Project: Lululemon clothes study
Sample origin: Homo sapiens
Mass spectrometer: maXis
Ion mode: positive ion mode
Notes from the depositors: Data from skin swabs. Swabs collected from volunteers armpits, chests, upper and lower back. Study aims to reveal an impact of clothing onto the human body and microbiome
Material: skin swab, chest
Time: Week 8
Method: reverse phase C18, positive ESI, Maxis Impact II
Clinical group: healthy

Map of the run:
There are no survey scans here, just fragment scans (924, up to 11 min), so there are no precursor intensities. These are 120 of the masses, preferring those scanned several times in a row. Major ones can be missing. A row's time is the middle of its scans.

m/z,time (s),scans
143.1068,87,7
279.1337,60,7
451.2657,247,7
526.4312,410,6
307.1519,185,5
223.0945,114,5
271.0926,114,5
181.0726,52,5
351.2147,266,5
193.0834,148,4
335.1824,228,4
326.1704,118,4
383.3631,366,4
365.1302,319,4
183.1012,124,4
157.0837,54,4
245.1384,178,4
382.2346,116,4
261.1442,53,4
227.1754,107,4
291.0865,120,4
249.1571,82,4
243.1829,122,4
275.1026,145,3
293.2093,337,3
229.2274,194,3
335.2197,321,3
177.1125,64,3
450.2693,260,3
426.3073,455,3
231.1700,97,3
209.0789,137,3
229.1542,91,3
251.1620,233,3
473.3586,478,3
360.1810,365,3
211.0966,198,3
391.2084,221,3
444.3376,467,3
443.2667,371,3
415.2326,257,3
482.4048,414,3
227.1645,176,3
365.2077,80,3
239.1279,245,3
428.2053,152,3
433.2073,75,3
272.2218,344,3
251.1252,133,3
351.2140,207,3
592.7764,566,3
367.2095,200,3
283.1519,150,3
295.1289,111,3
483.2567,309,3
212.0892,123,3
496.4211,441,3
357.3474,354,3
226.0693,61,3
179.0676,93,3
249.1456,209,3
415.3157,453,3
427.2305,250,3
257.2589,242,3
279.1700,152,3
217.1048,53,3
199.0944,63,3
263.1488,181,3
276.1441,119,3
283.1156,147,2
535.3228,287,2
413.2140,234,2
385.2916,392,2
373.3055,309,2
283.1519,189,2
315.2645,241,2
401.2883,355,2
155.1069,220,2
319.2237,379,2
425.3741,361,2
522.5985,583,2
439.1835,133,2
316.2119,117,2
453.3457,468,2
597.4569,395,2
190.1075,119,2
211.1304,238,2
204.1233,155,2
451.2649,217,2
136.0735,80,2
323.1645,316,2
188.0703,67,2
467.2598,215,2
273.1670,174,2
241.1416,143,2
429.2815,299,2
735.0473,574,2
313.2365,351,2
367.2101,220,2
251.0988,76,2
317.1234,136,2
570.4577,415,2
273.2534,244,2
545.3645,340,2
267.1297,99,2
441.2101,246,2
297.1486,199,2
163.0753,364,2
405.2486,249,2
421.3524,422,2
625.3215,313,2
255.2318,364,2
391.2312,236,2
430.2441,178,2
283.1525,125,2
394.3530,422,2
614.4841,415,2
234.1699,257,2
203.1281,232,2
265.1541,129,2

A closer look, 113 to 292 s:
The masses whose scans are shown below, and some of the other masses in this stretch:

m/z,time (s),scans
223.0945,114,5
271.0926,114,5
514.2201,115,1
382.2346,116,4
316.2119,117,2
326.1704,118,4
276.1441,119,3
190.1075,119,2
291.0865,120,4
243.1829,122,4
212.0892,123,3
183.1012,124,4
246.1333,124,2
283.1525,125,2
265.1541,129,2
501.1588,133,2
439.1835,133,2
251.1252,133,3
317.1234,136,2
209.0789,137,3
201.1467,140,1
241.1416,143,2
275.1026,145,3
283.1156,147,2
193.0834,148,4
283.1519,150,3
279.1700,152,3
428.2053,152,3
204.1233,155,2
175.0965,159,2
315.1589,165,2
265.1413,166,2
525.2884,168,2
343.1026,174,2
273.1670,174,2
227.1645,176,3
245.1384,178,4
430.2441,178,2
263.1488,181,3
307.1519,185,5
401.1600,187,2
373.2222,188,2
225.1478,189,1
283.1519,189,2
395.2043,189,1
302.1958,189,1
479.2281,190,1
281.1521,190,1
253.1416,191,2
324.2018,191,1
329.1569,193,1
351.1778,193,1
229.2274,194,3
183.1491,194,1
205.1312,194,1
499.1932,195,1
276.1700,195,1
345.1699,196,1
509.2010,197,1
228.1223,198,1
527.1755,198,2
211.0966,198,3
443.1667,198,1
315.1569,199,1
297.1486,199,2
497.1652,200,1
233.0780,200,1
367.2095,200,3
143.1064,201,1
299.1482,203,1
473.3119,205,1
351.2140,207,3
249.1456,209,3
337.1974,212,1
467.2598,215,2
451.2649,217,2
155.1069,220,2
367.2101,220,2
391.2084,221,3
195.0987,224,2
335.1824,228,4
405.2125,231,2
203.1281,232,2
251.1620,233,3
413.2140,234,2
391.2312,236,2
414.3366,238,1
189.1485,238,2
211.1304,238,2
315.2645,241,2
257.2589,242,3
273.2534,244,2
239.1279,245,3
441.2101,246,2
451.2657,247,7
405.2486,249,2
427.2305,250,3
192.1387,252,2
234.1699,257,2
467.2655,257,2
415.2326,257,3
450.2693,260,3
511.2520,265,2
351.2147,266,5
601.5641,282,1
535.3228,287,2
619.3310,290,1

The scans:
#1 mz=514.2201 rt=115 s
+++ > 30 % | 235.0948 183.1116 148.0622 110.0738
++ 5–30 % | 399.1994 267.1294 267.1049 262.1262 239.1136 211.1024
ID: Candidate ion formulas, none certain: C23H36N3O8S+ 0.08.

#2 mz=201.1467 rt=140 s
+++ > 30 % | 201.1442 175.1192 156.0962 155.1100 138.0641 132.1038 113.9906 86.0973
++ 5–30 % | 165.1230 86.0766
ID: Low-mass fragments fit 132.1038 C6H14NO2+.

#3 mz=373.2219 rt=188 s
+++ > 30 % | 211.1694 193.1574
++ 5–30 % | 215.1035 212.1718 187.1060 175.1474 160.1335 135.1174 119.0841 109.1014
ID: Tentatively CC1=C(CCC(C)OC2OC(CO)C(O)C(O)C2O)C(C)(C)CC(=O)C1 or a related isomer (C19H32O7, [M+H]+). (p = 0.52).
Fragment ions: 109.1014 C8H13+; 119.0841 C9H11+; 135.1174 C10H15+; 175.1474 C13H19+; 193.1574 C13H21O+; 211.1694 C13H23O2+

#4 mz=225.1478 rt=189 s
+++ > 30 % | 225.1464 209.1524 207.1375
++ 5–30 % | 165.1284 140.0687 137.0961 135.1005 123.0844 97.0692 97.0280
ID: Ion formula probably C13H21O3+.

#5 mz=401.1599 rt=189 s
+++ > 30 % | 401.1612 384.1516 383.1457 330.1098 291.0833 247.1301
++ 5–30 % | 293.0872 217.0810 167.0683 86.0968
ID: Low-mass fragments fit 86.0968 C5H12N+. Often a marker: 86.0968 (leucine or isoleucine immonium); isomers are possible.

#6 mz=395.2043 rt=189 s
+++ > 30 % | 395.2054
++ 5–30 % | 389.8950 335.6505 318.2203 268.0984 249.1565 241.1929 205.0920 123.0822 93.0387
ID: Elutes with scan 3, and the two masses fit one molecule, C19H32O7, as [M+H]+ there and [M+Na]+ here. That would make the ion C19H32NaO7+.

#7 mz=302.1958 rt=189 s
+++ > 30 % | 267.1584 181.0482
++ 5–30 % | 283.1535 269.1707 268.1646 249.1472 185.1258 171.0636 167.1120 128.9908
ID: Ion formula probably C15H28NO5+.

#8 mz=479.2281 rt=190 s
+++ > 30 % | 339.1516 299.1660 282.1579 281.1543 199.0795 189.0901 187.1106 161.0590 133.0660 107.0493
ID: Ion formula probably C25H35O9+. A better scan would help confirm this. (p = 0.74).
Fragment ions: 107.0493 C7H7O+; 133.0660 C9H9O+; 161.0590 C10H9O2+; 187.1106 C13H15O+; 189.0901 C12H13O2+; 199.0795 C6H15O7+; 281.1543 C19H21O2+; 299.1660 C19H23O3+
Structure candidates for C25H34O9 [M+H]+, most likely first: OCC1OC(OC(CCc2ccc(O)cc2)CC(O)CCc2ccc(O)cc2)C(O)C(O)C1O: 23%; OCC1OC(OC(CCc2ccc(O)cc2)C(O)CCCc2ccc(O)cc2)C(O)C(O)C1O: 3%; OCC1OC(OC(CCCCc2ccc(O)c(O)c2)CCc2ccc(O)cc2)C(O)C(O)C1O: 3%; something else: 71%

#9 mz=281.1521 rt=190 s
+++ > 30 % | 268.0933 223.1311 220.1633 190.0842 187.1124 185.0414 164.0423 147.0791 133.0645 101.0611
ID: Unassigned.

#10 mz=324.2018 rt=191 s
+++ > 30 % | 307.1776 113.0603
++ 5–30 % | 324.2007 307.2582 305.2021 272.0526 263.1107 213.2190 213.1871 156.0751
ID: Precursor loses NH3 to 307.1776. Candidate ion formulas, none certain: C14H30NO7+ 0.46.

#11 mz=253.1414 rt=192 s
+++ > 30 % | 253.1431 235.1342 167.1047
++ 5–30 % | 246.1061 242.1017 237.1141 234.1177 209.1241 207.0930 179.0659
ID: Ion formula probably C12H22NaO4+. A better scan would help confirm this. Some main peaks are unassigned, so the spectrum may be mixed.

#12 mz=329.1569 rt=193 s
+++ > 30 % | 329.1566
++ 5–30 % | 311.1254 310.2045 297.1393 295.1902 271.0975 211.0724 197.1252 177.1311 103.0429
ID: Ion formula probably C14H26NaO7+. The call may need more than this one scan.

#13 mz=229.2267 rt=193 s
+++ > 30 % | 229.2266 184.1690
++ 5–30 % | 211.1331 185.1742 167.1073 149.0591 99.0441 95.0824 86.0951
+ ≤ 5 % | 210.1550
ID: [M+H]+ of C13H28N2O, probably N-[3-(dimethylamino)propyl]octanamide, CCCCCCCC(=O)NCCCN(C)C. (p = 0.73). Class: Fatty Acyls. A better scan would help confirm this.
Fragment ions: 86.0951 C5H12N+ (*CCCN(C)C); 184.1690 C11H22NO+ (C2H7N lost); 229.2266 C13H29N2O+ (precursor)
Structure candidates for C13H28N2O [M+H]+, most likely first: N-[3-(dimethylamino)propyl]octanamide, CCCCCCCC(=O)NCCCN(C)C: 73%; something else: 27%

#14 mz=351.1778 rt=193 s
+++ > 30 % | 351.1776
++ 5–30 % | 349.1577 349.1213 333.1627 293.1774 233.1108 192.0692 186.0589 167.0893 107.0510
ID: Ion formula probably C17H28NaO6+. The call may need more than this one scan.

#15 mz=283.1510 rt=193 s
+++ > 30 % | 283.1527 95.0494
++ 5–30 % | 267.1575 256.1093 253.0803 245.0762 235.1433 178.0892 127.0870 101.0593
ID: Ion formula probably C15H23O5+. A better scan would help confirm this. Some main peaks are unassigned, so the spectrum may be mixed.

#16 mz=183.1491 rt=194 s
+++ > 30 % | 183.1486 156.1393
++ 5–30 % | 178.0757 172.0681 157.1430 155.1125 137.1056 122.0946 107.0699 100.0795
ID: Ion formula C10H19N2O+; adduct and structure open. A better scan would help confirm this.

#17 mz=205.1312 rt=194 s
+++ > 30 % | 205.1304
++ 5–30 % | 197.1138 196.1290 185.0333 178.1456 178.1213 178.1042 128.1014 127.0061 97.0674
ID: Ion formula probably C10H18N2NaO+. A better scan would help confirm this.

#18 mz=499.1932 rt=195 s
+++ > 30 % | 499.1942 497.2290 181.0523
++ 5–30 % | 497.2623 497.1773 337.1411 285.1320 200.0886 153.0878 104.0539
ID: Ion formula C25H32NaO9+; adduct and structure open. Another ion of the same compound would help confirm this.

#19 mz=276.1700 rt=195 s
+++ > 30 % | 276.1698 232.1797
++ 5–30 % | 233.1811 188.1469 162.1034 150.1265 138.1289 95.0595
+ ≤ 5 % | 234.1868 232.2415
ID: Ion formula C15H22N3O2+; adduct and structure open. A better scan would help confirm this. (p = 0.93).
Fragment ions: 95.0595 C5H7N2+; 138.1289 C9H16N+; 150.1265 C10H16N+; 162.1034 C9H12N3+; 232.1797 C14H22N3+ (CO2 lost); 276.1698 C15H22N3O2+ (precursor)
Structure candidates for C15H21N3O2 [M+H]+, most likely first: CCCCCc1cccn1C(Cc1cnc[nH]1)C(=O)O (in silico): 10%; something else: 90%

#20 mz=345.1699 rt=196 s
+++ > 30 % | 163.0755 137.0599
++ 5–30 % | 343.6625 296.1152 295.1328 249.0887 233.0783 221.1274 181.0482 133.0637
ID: Ion C20H25O5+, likely [M+H]+ of C20H24O5; structure open. (p = 0.76).
Fragment ions: 133.0637 C9H9O+; 137.0599 C8H9O2+; 163.0755 C10H11O2+; 181.0482 C9H9O4+; 233.0783 C13H13O4+; 249.0887 C17H13O2+; 295.1328 C19H19O3+

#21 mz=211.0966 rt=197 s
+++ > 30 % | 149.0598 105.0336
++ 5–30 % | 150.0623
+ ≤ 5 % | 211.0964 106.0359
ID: [M+H]+ of C11H14O4, probably 2-(2-Hydroxyethoxy)ethyl benzoate, O=C(OCCOCCO)c1ccccc1. (p = 0.76).
Fragment ions: 105.0336 C7H5O+ benzoyl; 149.0598 C9H9O2+ (*CCOC(=O)c1ccccc1); 211.0964 C11H15O4+ (precursor)
Structure candidates for C11H14O4 [M+H]+, most likely first: 2-(2-Hydroxyethoxy)ethyl benzoate, O=C(OCCOCCO)c1ccccc1: 76%; something else: 24%

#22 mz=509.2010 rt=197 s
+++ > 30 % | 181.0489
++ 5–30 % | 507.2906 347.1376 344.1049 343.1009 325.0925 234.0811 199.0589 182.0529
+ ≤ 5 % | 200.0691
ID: Ion formula probably C25H33O11+. (p = 0.55).
Fragment ions: 181.0489 C9H9O4+; 199.0589 C9H11O5+; 325.0925 C15H17O8+; 343.1009 C15H19O9+; 347.1376 C15H23O9+

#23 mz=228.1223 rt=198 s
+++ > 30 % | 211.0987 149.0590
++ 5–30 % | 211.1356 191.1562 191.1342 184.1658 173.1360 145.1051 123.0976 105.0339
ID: Elutes with scan 21, and the two masses fit one molecule, C11H14O4, as [M+H]+ there and [M+NH4]+ here. The ion is then C11H18NO4+.

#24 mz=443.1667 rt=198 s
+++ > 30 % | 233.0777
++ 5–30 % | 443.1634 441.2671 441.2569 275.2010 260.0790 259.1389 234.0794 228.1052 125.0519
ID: Appears at about the same time as scan 21, and the two masses fit one molecule, C11H14O4, as [M+H]+ there and [2M+Na]+ here. The ion is then C22H28NaO8+.

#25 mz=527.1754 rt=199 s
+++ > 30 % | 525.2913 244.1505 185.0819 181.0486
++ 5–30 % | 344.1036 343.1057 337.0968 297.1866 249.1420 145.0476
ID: Ion formula probably C24H31O13+. Some main peaks are unassigned, so the spectrum may be mixed.

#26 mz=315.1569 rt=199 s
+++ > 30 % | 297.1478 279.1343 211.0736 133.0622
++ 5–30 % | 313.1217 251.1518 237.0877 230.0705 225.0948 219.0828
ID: Ion formula C19H23O4+; adduct and structure open. A better scan would help confirm this. Some main peaks are unassigned, so the spectrum may be mixed.

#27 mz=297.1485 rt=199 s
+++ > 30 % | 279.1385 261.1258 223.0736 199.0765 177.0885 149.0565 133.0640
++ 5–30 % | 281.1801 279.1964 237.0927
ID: Precursor loses H2O to 279.1385, 2 H2O to 261.1258. Candidate ion formulas, none certain: C11H25N2O5S+ 0.17.

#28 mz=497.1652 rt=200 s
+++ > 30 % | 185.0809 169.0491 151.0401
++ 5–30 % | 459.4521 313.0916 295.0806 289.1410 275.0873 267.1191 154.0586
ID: Ion formula probably C23H29O12+. (p = 0.81).
Fragment ions: 151.0401 C8H7O3+; 169.0491 C8H9O4+; 185.0809 C9H13O4+; 267.1191 C21H15+; 289.1410 C17H21O4+; 295.0806 C14H15O7+; 313.0916 C14H17O8+
Structure candidates for C23H28O12 [M+H]+, most likely first: COc1cc(C(=O)OCC2OC(Oc3cc(OC)c(OC)c(OC)c3)C(O)C(O)C2O)ccc1O: 13%; something else: 87%

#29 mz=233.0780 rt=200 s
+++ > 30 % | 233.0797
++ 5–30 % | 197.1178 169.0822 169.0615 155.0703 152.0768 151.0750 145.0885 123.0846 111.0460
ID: Appears at about the same time as scan 21, and together they fit one molecule, C11H14O4, as [M+H]+ there and [M+Na]+ here. So this ion is probably C11H14NaO4+.

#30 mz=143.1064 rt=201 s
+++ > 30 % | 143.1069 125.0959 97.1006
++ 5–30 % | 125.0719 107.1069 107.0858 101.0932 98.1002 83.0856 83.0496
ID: Ion C8H15O2+, likely [M+H]+ of C8H14O2; structure open. A better scan would help confirm this. (p = 0.92).
Fragment ions: 83.0496 C5H7O+ (C3H8O lost); 83.0856 C6H11+ (C2H4O2 lost); 97.1006 C7H13+ (CH2O2 lost); 107.0858 C8H11+ (2 H2O lost); 125.0959 C8H13O+ (H2O lost); 143.1069 C8H15O2+ (precursor)
Structure candidates for C8H14O2 [M+H]+, most likely first: gamma-Octanolactone, CCCCC1CCC(=O)O1: 9%; 3,6-Octanedione, CCC(=O)CCC(=O)CC: 4%; 6-methylheptane-2,5-dione, CC(=O)CCC(=O)C(C)C: 3%; 3-methylheptane-2,6-dione, CC(=O)CCC(C)C(C)=O: 3%; 2,5-Octanedione, CCCC(=O)CCC(C)=O: 3%; something else: 78%

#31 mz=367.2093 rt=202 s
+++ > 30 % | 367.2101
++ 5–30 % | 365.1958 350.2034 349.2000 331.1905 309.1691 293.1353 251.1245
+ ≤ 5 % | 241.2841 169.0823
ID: Precursor loses H2O to 349.2000, 2 H2O to 331.1905.

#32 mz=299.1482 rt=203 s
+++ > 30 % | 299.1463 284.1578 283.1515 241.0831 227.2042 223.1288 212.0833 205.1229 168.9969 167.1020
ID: Not annotated.

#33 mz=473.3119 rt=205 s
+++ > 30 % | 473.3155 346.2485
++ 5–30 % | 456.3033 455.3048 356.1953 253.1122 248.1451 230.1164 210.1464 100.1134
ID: Precursor loses H2O to 455.3048. Low-mass fragments fit 100.1134 C6H14N+. Candidate ion formulas, none certain: C26H41N4O4+ 0.20.

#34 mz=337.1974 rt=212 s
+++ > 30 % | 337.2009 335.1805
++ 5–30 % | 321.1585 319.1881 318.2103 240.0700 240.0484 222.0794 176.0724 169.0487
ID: Ion formula probably C17H30NaO5+. Another ion of the same compound would help confirm this.

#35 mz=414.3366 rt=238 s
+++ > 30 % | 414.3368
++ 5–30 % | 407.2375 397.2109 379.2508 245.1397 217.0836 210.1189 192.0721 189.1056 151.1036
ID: Ion formula probably C27H44NO2+.

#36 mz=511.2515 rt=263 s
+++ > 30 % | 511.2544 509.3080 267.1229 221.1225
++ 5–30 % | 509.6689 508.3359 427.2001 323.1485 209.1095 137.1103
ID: Ion formula probably C22H35N6O8+. The call may need more than this one scan. (p = 0.62).
Fragment ions: 209.1095 C14H13N2+; 221.1225 C7H17N4O4+; 511.2544 C22H35N6O8+ (precursor)

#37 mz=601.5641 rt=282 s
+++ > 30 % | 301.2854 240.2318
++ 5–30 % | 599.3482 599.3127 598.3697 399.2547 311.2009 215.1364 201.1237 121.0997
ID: Ion formula probably C34H73N4O4+. Another ion of the same compound would help confirm this.

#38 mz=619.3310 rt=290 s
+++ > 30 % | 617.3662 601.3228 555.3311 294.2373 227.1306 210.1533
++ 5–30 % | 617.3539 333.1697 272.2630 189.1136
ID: Best formula C37H44F2N2O4 as [M+H]+; not identified further.
Fragment ions: 189.1136 C9H17O4+; 333.1697 C20H23F2O2+; 601.3228 C37H43F2N2O3+ (H2O lost)

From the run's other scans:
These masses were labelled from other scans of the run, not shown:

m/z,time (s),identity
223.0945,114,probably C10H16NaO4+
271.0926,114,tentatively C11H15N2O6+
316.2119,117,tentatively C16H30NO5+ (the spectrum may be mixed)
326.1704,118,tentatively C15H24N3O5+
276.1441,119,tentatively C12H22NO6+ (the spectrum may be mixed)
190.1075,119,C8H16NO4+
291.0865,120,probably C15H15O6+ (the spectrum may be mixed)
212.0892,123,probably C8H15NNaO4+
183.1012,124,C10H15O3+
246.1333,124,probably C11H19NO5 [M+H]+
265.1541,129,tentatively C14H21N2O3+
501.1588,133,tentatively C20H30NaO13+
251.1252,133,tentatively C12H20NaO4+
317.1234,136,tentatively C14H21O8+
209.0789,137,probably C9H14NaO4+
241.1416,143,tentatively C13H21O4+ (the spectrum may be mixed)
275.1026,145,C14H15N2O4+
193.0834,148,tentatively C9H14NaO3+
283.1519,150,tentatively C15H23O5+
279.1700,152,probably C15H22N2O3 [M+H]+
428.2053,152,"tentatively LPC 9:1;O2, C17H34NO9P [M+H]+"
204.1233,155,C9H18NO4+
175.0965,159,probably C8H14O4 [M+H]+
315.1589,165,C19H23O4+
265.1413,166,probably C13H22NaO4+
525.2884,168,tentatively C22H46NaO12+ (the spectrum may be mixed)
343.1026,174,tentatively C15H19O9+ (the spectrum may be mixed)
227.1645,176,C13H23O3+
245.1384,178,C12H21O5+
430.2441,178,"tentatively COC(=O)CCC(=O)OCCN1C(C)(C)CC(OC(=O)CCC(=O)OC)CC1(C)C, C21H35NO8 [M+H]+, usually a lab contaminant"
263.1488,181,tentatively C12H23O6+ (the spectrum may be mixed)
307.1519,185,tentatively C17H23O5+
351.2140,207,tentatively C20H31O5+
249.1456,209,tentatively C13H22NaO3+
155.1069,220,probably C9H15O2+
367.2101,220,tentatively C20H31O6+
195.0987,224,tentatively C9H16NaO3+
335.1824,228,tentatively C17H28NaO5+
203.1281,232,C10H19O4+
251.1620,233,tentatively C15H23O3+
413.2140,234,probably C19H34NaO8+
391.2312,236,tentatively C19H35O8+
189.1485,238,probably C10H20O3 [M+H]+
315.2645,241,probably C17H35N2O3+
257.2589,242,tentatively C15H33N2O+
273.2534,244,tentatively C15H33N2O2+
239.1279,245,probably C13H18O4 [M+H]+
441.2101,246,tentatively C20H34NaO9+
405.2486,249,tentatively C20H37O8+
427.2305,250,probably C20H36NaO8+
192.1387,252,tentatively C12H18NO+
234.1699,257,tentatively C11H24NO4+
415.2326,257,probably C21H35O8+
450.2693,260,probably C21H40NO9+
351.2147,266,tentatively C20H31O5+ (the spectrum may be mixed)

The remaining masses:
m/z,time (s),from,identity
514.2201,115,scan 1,unlabelled
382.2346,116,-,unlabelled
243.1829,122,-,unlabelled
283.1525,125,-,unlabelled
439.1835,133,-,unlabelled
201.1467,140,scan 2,unlabelled
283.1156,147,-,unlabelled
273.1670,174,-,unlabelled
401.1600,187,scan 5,unlabelled
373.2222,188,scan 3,"tentatively CC1=C(CCC(C)OC2OC(CO)C(O)C(O)C2O)C(C)(C)CC(=O)C1 or an isomer, C19H32O7 [M+H]+"
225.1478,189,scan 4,tentatively C13H21O3+
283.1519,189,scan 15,tentatively C15H23O5+ (the spectrum may be mixed)
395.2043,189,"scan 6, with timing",probably [M+Na]+ of the molecule that gives 373.2222 (C19H32O7)
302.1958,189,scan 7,tentatively C15H28NO5+
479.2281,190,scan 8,tentatively C25H35O9+
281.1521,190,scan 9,unlabelled
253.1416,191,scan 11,tentatively C12H22NaO4+ (the spectrum may be mixed)
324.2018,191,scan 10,unlabelled
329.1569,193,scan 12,tentatively C14H26NaO7+
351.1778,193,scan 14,tentatively C17H28NaO6+
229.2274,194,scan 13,"likely N-[3-(dimethylamino)propyl]octanamide, C13H28N2O [M+H]+, usually a lab contaminant"
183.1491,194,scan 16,probably C10H19N2O+
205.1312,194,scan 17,tentatively C10H18N2NaO+
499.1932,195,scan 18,probably C25H32NaO9+
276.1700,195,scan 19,probably C15H22N3O2+
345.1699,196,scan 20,probably C20H24O5 [M+H]+
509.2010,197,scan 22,tentatively C25H33O11+
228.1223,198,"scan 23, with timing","probably [M+NH4]+ of the molecule that gives 211.0966 (likely 2-(2-Hydroxyethoxy)ethyl benzoate), usually a lab contaminant"
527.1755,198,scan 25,tentatively C24H31O13+ (the spectrum may be mixed)
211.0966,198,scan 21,"likely 2-(2-Hydroxyethoxy)ethyl benzoate, C11H14O4 [M+H]+, usually a lab contaminant"
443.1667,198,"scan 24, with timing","probably [2M+Na]+ of the molecule that gives 211.0966 (likely 2-(2-Hydroxyethoxy)ethyl benzoate), usually a lab contaminant"
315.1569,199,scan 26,probably C19H23O4+ (the spectrum may be mixed)
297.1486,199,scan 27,unlabelled
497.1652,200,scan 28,tentatively C23H29O12+
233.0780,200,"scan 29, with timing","probably [M+Na]+ of the molecule that gives 211.0966 (likely 2-(2-Hydroxyethoxy)ethyl benzoate), usually a lab contaminant"
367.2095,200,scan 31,unlabelled
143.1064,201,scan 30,probably C8H14O2 [M+H]+
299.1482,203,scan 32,unlabelled
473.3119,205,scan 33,unlabelled
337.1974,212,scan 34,tentatively C17H30NaO5+
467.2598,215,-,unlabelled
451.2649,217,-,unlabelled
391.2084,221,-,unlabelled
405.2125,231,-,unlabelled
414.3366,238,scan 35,tentatively C27H44NO2+
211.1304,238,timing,probably [M+Na]+ of the molecule that gives 189.1485 (C10H20O3)
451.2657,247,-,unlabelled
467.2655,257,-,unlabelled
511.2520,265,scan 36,tentatively C22H35N6O8+
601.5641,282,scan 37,tentatively C34H73N4O4+
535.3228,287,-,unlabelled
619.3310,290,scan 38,probably C37H44F2N2O4 [M+H]+

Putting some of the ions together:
- At 188 s, 2 masses probably come from one molecule, tentatively CC1=C(CCC(C)OC2OC(CO)C(O)C(O)C2O)C(C)(C)CC(=O)C1 or an isomer (C19H32O7): 373.2222 [M+H]+ and 395.2043 [M+Na]+.
- At 198 s, 4 masses probably come from one molecule, likely 2-(2-Hydroxyethoxy)ethyl benzoate (C11H14O4), usually a lab contaminant: 211.0966 [M+H]+, 233.0780 [M+Na]+, 228.1223 [M+NH4]+ and 443.1667 [2M+Na]+.
- At 238 s, 2 masses probably come from one molecule, C10H20O3: 189.1485 [M+H]+ and 211.1304 [M+Na]+.